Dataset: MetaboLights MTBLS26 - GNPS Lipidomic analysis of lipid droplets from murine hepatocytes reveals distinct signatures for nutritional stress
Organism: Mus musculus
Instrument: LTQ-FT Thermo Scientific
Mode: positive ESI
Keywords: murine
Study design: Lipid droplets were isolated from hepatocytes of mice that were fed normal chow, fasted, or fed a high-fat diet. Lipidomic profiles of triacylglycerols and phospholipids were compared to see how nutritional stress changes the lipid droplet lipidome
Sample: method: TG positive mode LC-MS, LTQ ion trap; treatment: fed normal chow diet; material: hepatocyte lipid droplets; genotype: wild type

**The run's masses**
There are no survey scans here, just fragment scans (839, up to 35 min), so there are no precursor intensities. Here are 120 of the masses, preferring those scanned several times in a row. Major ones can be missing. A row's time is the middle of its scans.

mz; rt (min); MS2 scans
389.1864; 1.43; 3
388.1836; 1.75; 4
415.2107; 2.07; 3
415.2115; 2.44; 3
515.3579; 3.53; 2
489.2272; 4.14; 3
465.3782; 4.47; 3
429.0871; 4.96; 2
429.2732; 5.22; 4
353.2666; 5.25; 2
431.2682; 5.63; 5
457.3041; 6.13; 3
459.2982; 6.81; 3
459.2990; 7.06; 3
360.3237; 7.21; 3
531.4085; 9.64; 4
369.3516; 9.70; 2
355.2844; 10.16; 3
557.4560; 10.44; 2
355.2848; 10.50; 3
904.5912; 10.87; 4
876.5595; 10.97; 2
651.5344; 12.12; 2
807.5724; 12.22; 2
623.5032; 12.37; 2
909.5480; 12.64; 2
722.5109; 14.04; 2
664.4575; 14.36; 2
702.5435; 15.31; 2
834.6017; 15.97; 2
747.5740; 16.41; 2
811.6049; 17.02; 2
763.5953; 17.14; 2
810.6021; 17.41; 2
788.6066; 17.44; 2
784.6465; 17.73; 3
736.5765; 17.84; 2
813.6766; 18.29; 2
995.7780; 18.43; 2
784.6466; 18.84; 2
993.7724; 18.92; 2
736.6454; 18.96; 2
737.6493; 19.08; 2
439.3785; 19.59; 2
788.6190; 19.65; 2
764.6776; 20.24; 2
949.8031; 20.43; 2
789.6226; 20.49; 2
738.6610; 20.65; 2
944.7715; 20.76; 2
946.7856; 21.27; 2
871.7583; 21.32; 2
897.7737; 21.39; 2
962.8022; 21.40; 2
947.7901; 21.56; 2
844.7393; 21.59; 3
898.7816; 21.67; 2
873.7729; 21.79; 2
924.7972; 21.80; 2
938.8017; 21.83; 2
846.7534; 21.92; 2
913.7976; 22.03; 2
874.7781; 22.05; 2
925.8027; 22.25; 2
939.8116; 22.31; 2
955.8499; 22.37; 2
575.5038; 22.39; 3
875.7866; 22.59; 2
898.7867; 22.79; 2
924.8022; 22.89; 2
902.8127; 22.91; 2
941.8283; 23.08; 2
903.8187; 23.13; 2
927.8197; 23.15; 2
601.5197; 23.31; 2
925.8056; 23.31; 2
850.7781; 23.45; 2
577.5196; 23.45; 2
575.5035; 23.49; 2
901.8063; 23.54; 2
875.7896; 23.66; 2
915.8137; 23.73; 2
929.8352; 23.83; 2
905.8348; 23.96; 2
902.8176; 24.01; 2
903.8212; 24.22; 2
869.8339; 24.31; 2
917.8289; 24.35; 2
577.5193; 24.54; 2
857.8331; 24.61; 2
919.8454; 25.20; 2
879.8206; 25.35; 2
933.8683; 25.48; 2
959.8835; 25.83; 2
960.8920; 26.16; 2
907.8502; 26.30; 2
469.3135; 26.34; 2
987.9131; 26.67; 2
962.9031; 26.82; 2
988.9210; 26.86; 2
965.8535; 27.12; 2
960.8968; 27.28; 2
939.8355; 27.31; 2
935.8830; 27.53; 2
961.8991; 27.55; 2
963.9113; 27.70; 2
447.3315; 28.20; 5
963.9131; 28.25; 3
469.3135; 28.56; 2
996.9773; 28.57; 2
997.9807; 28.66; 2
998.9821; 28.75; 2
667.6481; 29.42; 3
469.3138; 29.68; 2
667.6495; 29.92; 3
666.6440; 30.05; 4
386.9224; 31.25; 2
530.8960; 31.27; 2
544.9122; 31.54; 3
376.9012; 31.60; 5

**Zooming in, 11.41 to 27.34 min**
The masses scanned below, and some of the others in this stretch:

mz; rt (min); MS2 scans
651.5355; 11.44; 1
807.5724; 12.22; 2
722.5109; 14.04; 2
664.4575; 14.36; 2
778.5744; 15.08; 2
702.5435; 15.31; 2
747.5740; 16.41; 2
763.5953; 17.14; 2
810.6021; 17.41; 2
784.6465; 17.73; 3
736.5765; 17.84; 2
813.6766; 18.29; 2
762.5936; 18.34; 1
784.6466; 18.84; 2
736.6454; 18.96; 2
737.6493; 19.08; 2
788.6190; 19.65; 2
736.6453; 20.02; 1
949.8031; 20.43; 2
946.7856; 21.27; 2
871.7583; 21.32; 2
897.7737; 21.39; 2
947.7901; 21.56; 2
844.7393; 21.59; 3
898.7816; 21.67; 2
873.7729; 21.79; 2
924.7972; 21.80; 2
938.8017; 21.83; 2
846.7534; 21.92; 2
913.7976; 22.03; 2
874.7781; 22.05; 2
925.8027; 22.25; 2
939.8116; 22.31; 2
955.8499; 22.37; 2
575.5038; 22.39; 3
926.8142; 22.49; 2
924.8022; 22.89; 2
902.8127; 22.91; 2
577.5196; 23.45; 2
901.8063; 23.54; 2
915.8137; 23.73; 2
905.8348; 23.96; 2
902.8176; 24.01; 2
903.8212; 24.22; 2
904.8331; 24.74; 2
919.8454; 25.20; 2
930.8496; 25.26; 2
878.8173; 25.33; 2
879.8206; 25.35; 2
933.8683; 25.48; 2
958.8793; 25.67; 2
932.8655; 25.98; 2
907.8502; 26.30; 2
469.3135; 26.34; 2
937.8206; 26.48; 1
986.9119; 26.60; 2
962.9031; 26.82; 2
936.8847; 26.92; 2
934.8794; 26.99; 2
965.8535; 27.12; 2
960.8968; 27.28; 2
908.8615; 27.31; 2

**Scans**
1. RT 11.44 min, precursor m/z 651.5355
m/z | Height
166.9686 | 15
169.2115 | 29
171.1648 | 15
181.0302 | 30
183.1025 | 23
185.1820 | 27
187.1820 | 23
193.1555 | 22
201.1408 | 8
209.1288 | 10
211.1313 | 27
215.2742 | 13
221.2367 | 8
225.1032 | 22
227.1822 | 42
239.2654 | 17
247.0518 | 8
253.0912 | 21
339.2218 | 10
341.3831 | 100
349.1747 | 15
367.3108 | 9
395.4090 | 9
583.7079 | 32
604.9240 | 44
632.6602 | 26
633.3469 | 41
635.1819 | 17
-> Ion formula probably C43H71O4+. Much of the strong signal is not assigned to this ion.

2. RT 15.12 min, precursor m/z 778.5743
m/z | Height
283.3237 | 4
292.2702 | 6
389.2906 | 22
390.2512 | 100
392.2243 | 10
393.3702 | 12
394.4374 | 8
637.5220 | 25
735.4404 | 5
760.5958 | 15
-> Ion formula probably C45H81NO7P+. This scan alone may not settle the call.

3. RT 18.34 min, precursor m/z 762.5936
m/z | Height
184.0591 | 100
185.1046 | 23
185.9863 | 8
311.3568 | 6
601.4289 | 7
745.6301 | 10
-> Tentatively the lipid PC 34:1 (C42H82NO8P, [M+H]+). What was isolated is the M+2 isotope of that ion.

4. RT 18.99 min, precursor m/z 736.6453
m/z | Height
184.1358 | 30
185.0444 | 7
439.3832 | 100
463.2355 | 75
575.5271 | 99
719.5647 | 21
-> Ion formula probably C45H86NO6+.

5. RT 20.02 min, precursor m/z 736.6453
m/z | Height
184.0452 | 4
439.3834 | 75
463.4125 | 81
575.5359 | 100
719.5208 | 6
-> Ion formula probably C45H86NO6+.
Peak formulas, by exact mass: 463.4125: C30H55O3+; 575.5359: C38H71O3+

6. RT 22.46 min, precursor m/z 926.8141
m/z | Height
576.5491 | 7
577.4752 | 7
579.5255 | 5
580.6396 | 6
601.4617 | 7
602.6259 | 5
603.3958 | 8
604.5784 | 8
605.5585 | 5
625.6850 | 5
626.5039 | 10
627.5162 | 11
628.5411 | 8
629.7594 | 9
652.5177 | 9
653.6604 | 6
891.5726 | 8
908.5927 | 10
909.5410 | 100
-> Ion formula probably C59H108NO6+. This scan alone may not settle the call. Much of the strong signal is not assigned to this ion.

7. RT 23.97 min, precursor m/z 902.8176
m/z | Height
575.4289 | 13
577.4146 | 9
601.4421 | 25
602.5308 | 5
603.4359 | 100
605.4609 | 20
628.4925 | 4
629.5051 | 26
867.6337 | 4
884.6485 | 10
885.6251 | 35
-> Composition C57H108NO6+; not identified further. Much of the strong signal is not assigned to this ion.

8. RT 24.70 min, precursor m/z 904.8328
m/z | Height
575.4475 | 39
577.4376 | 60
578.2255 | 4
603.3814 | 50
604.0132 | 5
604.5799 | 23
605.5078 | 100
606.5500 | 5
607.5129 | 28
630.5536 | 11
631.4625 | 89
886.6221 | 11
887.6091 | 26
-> Ion formula probably C57H110NO6+. Much of the strong signal is not assigned to this ion.

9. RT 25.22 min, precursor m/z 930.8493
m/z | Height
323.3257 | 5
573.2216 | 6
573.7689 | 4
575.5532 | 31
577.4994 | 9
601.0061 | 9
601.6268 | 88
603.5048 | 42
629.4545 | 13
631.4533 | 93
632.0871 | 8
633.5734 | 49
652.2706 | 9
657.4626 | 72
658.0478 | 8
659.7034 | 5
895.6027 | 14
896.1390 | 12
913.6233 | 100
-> Composition C59H112NO6+; not identified further. Much of the strong signal is not assigned to this ion.

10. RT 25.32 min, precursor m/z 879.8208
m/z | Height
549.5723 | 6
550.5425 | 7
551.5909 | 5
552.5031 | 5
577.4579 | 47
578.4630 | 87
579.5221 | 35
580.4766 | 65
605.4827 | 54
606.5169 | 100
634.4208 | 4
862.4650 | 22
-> Ion formula probably C55H108NO6+. What was isolated is the M+1 isotope of that ion.

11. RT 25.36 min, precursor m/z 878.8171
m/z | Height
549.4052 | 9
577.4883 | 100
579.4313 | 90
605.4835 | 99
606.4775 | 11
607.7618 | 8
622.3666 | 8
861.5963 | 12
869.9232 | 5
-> Ion formula probably C55H108NO6+. Much of the strong signal is not assigned to this ion.

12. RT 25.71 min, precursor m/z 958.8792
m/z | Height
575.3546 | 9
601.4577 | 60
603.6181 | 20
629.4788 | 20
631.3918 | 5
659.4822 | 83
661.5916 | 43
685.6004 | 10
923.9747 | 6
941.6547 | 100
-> Ion formula probably C61H116NO6+. This scan alone may not settle the call. Much of the strong signal is not assigned to this ion.

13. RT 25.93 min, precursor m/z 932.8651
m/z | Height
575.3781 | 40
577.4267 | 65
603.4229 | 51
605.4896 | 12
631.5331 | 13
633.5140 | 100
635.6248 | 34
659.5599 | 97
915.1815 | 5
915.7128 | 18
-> Ion formula probably C59H114NO6+. Much of the strong signal is not assigned to this ion.

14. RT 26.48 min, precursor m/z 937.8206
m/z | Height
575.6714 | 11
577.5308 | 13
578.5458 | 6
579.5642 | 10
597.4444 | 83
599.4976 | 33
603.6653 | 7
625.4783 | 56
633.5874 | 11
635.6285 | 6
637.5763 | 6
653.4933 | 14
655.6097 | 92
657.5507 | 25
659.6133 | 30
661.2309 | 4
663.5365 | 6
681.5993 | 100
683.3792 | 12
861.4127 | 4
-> Ion C61H109O6+, likely [M+H]+ of C61H108O6; structure open.
Peak formulas, by exact mass: 577.5308: C41H69O+; 599.4976: C39H67O4+; 625.4783: C40H65O5+; 633.5874: C41H77O4+; 635.6285: C42H83O3+; 637.5763: C40H77O5+; 657.5507: C42H73O5+; 681.5993: C42H81O6+

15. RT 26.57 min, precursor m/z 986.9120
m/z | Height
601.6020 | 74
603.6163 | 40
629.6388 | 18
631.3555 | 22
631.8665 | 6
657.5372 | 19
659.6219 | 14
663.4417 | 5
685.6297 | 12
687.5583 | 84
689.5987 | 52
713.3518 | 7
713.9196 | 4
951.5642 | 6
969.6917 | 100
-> Ion formula probably C63H120NO6+. Much of the strong signal is not assigned to this ion.

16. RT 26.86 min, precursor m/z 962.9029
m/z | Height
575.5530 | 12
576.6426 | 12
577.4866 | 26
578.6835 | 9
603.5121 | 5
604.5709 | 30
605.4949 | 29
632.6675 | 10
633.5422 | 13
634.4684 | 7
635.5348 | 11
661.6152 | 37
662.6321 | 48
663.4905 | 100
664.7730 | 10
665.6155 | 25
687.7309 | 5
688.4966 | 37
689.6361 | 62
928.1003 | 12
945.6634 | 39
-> Ion formula probably C61H120NO6+. Much of the strong signal is not assigned to this ion.

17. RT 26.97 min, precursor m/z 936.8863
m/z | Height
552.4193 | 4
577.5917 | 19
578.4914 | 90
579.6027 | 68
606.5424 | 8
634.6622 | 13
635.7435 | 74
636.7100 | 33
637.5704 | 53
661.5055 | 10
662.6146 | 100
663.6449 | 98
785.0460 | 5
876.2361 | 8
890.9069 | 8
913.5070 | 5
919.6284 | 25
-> Ion formula probably C59H116NO6+. What was isolated is the M+2 isotope of that ion.

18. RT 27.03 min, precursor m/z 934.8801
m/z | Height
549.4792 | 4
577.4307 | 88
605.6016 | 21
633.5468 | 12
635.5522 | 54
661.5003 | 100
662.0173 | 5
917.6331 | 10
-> Ion formula probably C59H116NO6+. Much of the strong signal is not assigned to this ion.

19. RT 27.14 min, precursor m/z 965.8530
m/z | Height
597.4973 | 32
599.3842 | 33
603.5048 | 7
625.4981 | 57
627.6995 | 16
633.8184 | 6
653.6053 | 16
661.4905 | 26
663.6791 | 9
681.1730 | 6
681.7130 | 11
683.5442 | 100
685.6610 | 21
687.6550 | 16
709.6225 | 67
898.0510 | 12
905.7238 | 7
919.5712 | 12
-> Ion formula probably C63H113O6+. Much of the strong signal is not assigned to this ion.

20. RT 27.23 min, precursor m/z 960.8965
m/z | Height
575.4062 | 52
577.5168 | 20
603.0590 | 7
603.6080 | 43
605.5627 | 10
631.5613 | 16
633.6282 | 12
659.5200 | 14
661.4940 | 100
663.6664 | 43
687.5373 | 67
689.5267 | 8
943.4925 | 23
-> Ion formula probably C61H118NO6+. Much of the strong signal is not assigned to this ion.

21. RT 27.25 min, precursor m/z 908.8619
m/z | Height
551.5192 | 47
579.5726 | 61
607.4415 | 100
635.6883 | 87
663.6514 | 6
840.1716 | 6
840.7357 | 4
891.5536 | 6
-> Ion formula probably C57H114NO6+.
Peak formulas, by exact mass: 579.5726: C38H75O3+

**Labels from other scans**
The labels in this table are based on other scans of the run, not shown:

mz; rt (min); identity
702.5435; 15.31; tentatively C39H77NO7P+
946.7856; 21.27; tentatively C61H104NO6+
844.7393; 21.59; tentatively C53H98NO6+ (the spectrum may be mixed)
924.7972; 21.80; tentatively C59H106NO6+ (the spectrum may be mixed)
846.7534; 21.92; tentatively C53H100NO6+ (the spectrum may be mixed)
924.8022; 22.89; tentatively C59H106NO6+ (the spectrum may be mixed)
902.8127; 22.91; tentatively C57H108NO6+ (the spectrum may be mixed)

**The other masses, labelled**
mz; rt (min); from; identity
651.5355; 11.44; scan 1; tentatively C43H71O4+ (the spectrum may be mixed)
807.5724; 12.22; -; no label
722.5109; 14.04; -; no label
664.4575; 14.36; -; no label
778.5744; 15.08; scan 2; tentatively C45H81NO7P+
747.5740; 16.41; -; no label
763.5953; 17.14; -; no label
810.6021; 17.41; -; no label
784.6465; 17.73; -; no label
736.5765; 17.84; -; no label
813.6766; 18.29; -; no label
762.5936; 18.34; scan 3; perhaps an isotope peak of C42H83NO8P+
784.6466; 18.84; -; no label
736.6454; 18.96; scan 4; tentatively C45H86NO6+
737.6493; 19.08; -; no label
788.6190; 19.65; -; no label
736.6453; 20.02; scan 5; tentatively C45H86NO6+
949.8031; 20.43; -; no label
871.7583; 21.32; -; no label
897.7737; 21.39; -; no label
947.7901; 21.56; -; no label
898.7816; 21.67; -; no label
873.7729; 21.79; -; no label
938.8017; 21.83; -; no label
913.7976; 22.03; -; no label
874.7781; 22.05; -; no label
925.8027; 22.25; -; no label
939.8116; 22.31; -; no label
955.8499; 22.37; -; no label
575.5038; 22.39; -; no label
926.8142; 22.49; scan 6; tentatively C59H108NO6+ (the spectrum may be mixed)
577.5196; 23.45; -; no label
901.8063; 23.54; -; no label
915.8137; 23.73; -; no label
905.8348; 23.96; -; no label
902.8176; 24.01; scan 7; probably C57H108NO6+ (the spectrum may be mixed)
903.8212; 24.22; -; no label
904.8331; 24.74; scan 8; tentatively C57H110NO6+ (the spectrum may be mixed)
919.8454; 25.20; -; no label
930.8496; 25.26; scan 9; probably C59H112NO6+ (the spectrum may be mixed)
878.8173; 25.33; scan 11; tentatively C55H108NO6+ (the spectrum may be mixed)
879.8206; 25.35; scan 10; perhaps an isotope peak of C55H108NO6+
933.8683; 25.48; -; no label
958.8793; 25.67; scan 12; tentatively C61H116NO6+ (the spectrum may be mixed)
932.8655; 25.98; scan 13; tentatively C59H114NO6+ (the spectrum may be mixed)
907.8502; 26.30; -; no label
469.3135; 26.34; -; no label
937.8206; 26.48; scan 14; probably C61H108O6 [M+H]+
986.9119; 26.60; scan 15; tentatively C63H120NO6+ (the spectrum may be mixed)
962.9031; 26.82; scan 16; tentatively C61H120NO6+ (the spectrum may be mixed)
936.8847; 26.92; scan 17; perhaps an isotope peak of C59H116NO6+
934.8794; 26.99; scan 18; tentatively C59H116NO6+ (the spectrum may be mixed)
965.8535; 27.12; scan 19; tentatively C63H113O6+ (the spectrum may be mixed)
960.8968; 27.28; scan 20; tentatively C61H118NO6+ (the spectrum may be mixed)
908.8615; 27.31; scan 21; tentatively C57H114NO6+